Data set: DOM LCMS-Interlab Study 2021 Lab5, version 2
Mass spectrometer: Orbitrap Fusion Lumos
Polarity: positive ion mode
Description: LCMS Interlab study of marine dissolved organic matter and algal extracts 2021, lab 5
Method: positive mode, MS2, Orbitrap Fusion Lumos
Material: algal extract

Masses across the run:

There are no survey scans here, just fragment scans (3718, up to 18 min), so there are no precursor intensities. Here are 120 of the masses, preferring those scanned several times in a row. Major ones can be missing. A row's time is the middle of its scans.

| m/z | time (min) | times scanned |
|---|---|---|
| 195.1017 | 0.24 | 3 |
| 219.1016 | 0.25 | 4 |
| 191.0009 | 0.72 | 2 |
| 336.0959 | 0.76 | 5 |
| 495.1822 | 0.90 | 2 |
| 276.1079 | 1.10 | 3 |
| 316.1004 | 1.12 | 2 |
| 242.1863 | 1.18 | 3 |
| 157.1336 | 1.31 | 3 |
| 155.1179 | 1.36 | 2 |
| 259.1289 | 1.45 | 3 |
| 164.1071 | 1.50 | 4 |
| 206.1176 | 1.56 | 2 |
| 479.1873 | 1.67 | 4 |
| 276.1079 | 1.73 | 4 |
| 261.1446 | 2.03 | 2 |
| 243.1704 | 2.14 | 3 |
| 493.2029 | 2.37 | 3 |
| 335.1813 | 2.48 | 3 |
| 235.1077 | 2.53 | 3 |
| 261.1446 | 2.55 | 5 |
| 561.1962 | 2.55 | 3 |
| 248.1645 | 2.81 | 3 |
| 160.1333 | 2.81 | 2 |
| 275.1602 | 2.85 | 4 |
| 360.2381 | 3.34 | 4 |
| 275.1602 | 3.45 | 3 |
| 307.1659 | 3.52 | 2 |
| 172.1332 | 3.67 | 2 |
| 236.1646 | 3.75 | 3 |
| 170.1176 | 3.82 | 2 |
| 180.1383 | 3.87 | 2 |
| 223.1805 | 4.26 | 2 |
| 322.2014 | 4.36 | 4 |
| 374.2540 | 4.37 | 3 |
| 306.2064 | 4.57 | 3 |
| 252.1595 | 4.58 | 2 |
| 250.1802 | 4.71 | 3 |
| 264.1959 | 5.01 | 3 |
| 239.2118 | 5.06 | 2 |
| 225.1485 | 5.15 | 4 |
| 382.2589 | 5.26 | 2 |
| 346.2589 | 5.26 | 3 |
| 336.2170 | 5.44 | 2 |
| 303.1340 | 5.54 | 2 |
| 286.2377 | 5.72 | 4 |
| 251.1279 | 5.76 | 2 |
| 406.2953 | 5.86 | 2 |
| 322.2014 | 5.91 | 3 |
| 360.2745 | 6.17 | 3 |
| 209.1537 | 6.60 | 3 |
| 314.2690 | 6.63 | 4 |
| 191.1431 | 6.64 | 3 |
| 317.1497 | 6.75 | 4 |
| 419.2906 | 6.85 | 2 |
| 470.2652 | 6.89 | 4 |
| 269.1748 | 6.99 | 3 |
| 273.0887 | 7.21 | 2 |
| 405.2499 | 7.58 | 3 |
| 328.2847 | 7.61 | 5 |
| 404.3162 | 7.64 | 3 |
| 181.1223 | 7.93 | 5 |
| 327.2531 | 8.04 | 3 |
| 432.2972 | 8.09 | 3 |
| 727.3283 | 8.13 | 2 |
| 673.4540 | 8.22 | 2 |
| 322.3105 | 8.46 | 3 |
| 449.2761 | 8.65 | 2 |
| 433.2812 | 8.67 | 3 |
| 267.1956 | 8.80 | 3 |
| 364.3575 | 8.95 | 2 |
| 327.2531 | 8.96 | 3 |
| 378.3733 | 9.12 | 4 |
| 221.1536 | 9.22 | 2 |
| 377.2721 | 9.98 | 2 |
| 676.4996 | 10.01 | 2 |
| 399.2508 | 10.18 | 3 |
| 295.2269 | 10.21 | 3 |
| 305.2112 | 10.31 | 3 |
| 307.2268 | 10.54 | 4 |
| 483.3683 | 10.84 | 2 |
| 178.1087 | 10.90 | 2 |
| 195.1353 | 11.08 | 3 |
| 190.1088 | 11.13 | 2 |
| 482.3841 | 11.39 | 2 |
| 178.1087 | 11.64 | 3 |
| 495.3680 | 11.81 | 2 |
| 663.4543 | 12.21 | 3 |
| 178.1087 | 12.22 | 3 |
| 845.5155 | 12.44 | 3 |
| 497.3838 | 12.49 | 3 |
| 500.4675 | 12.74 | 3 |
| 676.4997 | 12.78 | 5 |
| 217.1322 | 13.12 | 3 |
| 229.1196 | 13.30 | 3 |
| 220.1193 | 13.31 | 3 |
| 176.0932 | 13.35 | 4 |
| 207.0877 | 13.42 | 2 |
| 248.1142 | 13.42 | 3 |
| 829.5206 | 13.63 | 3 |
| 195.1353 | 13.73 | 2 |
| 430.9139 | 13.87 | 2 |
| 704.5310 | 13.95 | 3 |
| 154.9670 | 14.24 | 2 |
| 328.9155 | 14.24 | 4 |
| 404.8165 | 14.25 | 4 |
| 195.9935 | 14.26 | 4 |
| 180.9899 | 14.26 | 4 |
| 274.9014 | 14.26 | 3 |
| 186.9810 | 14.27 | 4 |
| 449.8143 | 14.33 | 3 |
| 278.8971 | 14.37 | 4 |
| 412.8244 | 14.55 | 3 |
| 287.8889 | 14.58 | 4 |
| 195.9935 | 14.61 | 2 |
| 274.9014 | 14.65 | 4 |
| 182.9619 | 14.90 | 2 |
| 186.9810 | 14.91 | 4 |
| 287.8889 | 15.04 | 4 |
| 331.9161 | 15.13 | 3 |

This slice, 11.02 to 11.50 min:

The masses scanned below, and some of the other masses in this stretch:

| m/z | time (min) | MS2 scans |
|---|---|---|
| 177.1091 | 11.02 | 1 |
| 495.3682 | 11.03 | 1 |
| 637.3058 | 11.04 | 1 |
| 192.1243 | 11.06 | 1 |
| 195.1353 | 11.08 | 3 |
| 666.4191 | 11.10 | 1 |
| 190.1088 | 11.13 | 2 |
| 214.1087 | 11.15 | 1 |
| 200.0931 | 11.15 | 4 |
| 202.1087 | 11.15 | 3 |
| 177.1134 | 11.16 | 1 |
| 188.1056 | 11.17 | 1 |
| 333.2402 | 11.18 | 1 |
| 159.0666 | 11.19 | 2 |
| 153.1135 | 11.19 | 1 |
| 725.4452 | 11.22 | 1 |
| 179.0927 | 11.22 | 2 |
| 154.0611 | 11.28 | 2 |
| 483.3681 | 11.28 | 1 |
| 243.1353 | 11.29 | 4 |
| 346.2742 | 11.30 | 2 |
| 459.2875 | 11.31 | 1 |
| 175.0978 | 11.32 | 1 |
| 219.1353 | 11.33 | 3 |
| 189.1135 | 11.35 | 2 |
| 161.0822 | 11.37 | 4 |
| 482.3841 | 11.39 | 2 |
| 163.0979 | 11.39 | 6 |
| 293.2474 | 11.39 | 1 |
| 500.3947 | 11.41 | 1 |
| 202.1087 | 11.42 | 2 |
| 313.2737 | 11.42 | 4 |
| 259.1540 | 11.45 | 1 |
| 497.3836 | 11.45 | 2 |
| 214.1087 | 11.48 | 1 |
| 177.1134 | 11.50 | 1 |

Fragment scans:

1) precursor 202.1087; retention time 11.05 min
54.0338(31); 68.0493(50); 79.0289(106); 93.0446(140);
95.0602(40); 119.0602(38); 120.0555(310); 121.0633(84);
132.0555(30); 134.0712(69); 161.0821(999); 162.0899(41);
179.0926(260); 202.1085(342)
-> Fragment formulas: 161.0821 C8H9N4+, 120.0555 C6H6N3+, 93.0446 C5H5N2+. Composition C10H12N5+; not identified further. Estimated probability 0.99.

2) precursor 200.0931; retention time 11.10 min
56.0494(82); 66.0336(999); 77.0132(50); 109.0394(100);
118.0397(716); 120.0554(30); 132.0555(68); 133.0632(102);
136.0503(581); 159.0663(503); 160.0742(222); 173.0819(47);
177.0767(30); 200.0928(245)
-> Composition C10H10N5+; not identified further. Estimated probability 1.00.

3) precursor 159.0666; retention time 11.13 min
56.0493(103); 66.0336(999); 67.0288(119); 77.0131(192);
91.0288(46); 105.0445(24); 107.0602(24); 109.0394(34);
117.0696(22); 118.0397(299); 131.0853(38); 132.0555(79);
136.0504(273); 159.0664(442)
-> Assigned product ions: 118.0397 C6H4N3+, 66.0336 C4H4N+. Composition C8H7N4+; not identified further. Estimated probability 0.94.

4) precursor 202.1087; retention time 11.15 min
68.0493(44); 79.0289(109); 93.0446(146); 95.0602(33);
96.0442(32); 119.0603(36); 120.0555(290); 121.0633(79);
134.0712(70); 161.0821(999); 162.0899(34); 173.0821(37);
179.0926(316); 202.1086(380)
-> Assigned ions: 161.0821 C8H9N4+, 120.0555 C6H6N3+. Composition C10H12N5+; not identified further. Estimated probability 1.00.

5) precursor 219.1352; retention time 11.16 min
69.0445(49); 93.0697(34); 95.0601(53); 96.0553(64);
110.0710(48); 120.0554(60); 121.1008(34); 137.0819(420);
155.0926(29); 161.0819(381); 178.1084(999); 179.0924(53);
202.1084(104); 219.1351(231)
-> Assigned ions: 178.1084 C8H12N5+, 161.0819 C8H9N4+, 137.0819 C6H9N4+. Composition C10H15N6+; not identified further. Estimated probability 1.00.

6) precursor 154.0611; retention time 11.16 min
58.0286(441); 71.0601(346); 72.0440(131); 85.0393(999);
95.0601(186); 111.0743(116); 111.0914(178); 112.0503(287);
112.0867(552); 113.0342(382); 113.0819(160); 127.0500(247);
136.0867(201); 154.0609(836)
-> Composition C6H8N3O2+; not identified further. Estimated probability 0.98.

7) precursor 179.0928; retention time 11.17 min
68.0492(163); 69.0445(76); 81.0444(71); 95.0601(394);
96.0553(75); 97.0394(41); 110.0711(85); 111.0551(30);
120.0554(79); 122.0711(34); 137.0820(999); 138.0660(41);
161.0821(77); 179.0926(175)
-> Peaks explained: 161.0821 C8H9N4+, 137.0820 C6H9N4+, 120.0554 C6H6N3+, 110.0711 C5H8N3+, 95.0601 C5H7N2+, 68.0492 C4H6N+. Composition C8H11N4O+; not identified further. Estimated probability 1.00.

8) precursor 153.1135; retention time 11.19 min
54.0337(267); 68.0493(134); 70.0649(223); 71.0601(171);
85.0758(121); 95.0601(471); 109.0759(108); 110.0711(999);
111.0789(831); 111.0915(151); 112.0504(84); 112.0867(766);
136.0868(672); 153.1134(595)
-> Fragment formulas: 136.0868 C7H10N3+, 112.0867 C5H10N3+, 110.0711 C5H8N3+, 95.0601 C5H7N2+. Composition C7H13N4+; not identified further. Estimated probability 0.98.

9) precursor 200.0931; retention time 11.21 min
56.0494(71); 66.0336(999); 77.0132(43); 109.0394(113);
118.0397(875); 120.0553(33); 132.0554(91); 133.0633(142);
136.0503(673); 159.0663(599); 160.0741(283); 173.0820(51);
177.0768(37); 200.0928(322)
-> Assigned ions: 173.0820 C9H9N4+, 159.0663 C8H7N4+, 132.0554 C7H6N3+, 118.0397 C6H4N3+, 66.0336 C4H4N+, 56.0494 C3H6N+. Composition C10H10N5+; not identified further. Estimated probability 1.00.

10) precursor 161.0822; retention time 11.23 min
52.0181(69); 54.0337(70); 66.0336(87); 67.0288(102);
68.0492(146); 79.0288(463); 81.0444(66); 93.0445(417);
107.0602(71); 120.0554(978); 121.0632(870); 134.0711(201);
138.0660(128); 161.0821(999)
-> Fragment formulas: 134.0711 C7H8N3+, 120.0554 C6H6N3+, 93.0445 C5H5N2+, 79.0288 C4H3N2+. Composition C8H9N4+; not identified further. Estimated probability 1.00.

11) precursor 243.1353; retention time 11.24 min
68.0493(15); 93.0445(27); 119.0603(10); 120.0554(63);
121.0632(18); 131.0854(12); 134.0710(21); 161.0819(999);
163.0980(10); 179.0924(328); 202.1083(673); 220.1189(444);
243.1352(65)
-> Composition C12H15N6+; not identified further. This ion alone may not settle the call. Estimated probability 0.98.

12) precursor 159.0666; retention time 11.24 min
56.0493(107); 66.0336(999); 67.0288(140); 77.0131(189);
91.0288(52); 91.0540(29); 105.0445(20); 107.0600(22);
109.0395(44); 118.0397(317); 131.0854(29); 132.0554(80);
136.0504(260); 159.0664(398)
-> Peaks explained: 118.0397 C6H4N3+, 66.0336 C4H4N+. Composition C8H7N4+; not identified further. Estimated probability 0.94.

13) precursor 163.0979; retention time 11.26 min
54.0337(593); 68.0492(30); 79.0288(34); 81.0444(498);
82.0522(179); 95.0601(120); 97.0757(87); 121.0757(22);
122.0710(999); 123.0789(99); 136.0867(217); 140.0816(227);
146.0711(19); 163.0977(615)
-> Fragments: 136.0867 C7H10N3+, 122.0710 C6H8N3+, 81.0444 C4H5N2+, 54.0337 C3H4N+. Composition C8H11N4+; not identified further. Estimated probability 1.00.

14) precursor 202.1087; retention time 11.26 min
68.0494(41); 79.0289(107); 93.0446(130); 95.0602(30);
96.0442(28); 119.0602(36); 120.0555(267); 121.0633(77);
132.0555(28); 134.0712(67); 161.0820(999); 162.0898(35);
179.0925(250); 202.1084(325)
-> Assigned ions: 161.0820 C8H9N4+, 120.0555 C6H6N3+, 93.0446 C5H5N2+. Composition C10H12N5+; not identified further. Estimated probability 0.99.

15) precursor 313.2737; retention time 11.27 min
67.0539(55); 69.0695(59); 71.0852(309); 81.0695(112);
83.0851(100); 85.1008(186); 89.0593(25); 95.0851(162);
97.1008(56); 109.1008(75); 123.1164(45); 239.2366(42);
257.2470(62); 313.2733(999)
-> Assigned product ions: 95.0851 C7H11+, 85.1008 C6H13+, 81.0695 C6H9+, 71.0852 C5H11+. Composition C19H37O3+; not identified further. Estimated probability 1.00. Class: Glycerolipids.

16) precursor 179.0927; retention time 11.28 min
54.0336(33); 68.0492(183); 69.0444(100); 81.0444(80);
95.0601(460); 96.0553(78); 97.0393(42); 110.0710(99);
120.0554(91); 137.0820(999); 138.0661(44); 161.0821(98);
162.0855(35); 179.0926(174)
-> Assigned ions: 137.0820 C6H9N4+, 95.0601 C5H7N2+, 69.0444 C3H5N2+, 68.0492 C4H6N+. Composition C8H11N4O+; not identified further. Estimated probability 1.00.

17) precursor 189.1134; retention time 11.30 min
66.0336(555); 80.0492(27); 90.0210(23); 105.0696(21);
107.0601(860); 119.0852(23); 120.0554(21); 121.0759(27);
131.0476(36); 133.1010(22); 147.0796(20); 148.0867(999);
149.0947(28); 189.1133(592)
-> Peaks explained: 148.0867 C8H10N3+, 107.0601 C6H7N2+, 66.0336 C4H4N+. Composition C10H13N4+; not identified further. Estimated probability 1.00.

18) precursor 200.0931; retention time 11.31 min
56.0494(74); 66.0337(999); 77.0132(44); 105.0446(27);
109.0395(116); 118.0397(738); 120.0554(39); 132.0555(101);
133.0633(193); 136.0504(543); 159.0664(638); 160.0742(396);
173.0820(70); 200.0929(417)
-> Fragments: 159.0664 C8H7N4+, 132.0555 C7H6N3+, 118.0397 C6H4N3+, 66.0337 C4H4N+. Composition C10H10N5+; not identified further. Estimated probability 1.00.

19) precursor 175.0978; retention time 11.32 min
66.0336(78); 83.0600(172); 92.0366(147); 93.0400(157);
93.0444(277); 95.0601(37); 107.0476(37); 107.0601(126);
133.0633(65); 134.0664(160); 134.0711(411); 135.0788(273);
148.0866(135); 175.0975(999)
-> Composition C9H11N4+; not identified further. Estimated probability 0.99.

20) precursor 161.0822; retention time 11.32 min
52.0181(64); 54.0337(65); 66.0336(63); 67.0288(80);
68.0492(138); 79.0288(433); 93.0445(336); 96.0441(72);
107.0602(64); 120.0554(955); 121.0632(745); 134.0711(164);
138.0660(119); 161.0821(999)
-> Assigned product ions: 134.0711 C7H8N3+, 120.0554 C6H6N3+, 93.0445 C5H5N2+, 79.0288 C4H3N2+. Composition C8H9N4+; not identified further. Estimated probability 1.00.

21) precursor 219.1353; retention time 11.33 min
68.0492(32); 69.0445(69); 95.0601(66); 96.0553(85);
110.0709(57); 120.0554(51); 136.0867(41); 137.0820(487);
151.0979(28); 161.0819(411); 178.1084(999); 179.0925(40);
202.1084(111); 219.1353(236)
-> Assigned product ions: 202.1084 C10H12N5+, 178.1084 C8H12N5+, 161.0819 C8H9N4+, 137.0820 C6H9N4+. Composition C10H15N6+; not identified further. Estimated probability 1.00.

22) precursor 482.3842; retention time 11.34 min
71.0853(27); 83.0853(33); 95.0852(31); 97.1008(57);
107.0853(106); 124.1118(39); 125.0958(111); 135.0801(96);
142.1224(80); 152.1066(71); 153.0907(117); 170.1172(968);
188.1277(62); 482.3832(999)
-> Composition C28H52NO5+; not identified further. This ion alone may not settle the call. Estimated probability 0.90.

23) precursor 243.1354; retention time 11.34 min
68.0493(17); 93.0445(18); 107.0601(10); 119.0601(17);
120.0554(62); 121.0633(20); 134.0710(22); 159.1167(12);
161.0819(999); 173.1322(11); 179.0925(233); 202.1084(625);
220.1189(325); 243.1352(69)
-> Composition C12H15N6+; not identified further. This ion alone may not settle the call. Estimated probability 0.97.

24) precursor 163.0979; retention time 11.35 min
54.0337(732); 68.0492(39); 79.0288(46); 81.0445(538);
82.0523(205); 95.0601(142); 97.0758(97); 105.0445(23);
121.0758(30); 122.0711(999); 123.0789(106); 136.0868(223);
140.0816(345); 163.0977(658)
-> Composition C8H11N4+; not identified further. Estimated probability 1.00.

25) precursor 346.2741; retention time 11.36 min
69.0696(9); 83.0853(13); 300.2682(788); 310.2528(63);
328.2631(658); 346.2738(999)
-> Fragment formulas: 328.2631 C22H34NO+, 300.2682 C21H34N+. Composition C22H36NO2+; not identified further. Estimated probability 1.00.

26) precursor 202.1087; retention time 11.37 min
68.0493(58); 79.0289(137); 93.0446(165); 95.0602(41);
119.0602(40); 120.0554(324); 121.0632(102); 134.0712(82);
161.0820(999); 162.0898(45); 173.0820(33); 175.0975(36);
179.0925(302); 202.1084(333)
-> Peaks explained: 161.0820 C8H9N4+, 120.0554 C6H6N3+, 93.0446 C5H5N2+, 79.0289 C4H3N2+. Composition C10H12N5+; not identified further. Estimated probability 0.99.

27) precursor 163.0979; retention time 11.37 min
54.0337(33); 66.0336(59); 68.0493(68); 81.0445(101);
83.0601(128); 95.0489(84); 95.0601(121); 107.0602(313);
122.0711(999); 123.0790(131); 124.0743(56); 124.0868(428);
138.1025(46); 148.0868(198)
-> Fragment formulas: 124.0868 C6H10N3+, 122.0711 C6H8N3+, 107.0602 C6H7N2+, 95.0601 C5H7N2+, 83.0601 C4H7N2+, 81.0445 C4H5N2+. Composition C8H11N4+; not identified further. Estimated probability 0.95.

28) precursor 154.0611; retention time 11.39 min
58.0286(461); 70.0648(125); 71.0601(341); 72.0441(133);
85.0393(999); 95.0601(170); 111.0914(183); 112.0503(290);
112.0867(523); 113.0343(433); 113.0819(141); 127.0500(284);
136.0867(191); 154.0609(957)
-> Composition C6H8N3O2+; not identified further. Estimated probability 0.98.

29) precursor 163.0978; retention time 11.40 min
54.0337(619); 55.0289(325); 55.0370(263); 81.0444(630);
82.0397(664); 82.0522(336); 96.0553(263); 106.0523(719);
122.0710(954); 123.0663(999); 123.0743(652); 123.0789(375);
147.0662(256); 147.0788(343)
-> Peaks explained: 123.0663 C5H7N4+, 122.0710 C6H8N3+. Composition C8H11N4+; not identified further. Estimated probability 0.96.

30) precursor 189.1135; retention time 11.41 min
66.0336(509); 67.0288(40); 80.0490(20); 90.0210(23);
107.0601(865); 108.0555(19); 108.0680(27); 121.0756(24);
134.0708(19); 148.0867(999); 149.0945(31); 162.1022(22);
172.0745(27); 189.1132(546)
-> Assigned ions: 148.0867 C8H10N3+, 107.0601 C6H7N2+. Composition C10H13N4+; not identified further. Estimated probability 1.00.

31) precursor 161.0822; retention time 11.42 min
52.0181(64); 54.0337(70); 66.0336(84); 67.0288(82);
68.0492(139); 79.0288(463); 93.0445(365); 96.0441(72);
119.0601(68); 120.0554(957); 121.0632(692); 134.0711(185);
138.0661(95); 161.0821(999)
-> Fragments: 134.0711 C7H8N3+, 120.0554 C6H6N3+, 93.0445 C5H5N2+, 79.0288 C4H3N2+, 68.0492 C4H6N+, 66.0336 C4H4N+. Composition C8H9N4+; not identified further. Estimated probability 1.00.

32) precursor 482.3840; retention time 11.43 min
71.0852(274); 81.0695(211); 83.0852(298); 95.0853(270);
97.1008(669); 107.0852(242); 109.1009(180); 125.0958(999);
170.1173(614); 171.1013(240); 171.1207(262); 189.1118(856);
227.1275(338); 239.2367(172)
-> Composition C28H52NO5+; not identified further. This ion alone may not settle the call. Estimated probability 0.95.

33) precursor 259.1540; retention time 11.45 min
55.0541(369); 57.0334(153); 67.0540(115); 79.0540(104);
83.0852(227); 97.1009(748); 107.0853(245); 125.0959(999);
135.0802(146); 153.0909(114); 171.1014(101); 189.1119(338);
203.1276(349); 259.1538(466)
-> Fragment formulas: 203.1276 C10H19O4+, 125.0959 C8H13O+, 97.1009 C7H13+, 55.0541 C4H7+. Composition C13H23O5+; not identified further. Estimated probability 1.00. Class: Fatty Acyls.

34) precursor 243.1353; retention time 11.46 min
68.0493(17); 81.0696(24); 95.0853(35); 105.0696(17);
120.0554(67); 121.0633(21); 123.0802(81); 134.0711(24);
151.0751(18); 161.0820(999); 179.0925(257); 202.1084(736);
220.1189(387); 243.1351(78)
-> Composition C12H15N6+; not identified further. This ion alone may not settle the call. Estimated probability 0.97.

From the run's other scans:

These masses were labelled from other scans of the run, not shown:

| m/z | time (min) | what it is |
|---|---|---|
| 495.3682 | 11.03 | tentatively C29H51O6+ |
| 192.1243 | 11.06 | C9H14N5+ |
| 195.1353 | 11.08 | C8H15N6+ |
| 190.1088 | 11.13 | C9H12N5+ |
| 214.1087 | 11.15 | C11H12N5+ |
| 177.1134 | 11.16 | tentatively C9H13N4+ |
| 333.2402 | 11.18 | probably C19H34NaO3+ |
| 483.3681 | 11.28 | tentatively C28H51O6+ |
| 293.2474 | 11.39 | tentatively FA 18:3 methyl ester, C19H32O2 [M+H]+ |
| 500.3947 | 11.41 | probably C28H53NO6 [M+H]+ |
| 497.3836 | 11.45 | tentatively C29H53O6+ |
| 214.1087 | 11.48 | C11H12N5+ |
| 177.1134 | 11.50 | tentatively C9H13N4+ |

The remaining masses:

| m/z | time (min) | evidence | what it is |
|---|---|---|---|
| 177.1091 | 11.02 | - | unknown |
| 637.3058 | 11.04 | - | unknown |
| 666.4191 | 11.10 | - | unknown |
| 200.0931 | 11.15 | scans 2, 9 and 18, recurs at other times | C10H10N5+ (perhaps background, or a peak's tail) |
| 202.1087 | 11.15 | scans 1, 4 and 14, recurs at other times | C10H12N5+ (perhaps background, or a peak's tail) |
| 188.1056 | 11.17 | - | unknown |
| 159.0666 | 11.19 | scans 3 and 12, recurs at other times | C8H7N4+ (perhaps background, or a peak's tail) |
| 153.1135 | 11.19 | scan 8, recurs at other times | C7H13N4+ (perhaps background, or a peak's tail) |
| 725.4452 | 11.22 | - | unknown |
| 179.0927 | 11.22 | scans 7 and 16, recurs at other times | C8H11N4O+ (perhaps background, or a peak's tail) |
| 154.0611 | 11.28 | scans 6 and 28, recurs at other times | C6H8N3O2+ (perhaps background, or a peak's tail) |
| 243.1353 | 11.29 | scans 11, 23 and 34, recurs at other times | probably C12H15N6+ (perhaps background, or a peak's tail) |
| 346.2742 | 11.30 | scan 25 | C22H36NO2+ |
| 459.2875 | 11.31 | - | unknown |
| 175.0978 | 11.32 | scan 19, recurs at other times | C9H11N4+ (perhaps background, or a peak's tail) |
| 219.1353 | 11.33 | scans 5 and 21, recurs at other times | C10H15N6+ (perhaps background, or a peak's tail) |
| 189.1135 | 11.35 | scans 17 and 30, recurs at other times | C10H13N4+ (perhaps background, or a peak's tail) |
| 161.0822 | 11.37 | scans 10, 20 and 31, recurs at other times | C8H9N4+ (perhaps background, or a peak's tail) |
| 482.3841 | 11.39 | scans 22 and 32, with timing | probably [M+H-H2O]+ of the molecule that gives 500.3947 (C28H53NO6) |
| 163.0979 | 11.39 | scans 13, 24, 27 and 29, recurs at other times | C8H11N4+ (perhaps background, or a peak's tail) |
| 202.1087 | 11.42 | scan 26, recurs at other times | C10H12N5+ (perhaps background, or a peak's tail) |
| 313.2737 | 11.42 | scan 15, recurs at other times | C19H37O3+ (perhaps background, or a peak's tail) |
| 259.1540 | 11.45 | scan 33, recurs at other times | C13H23O5+ (perhaps background, or a peak's tail) |

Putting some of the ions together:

- At 11.41 min, 2 masses probably come from one molecule, C28H53NO6: 500.3947 [M+H]+ and 482.3841 [M+H-H2O]+.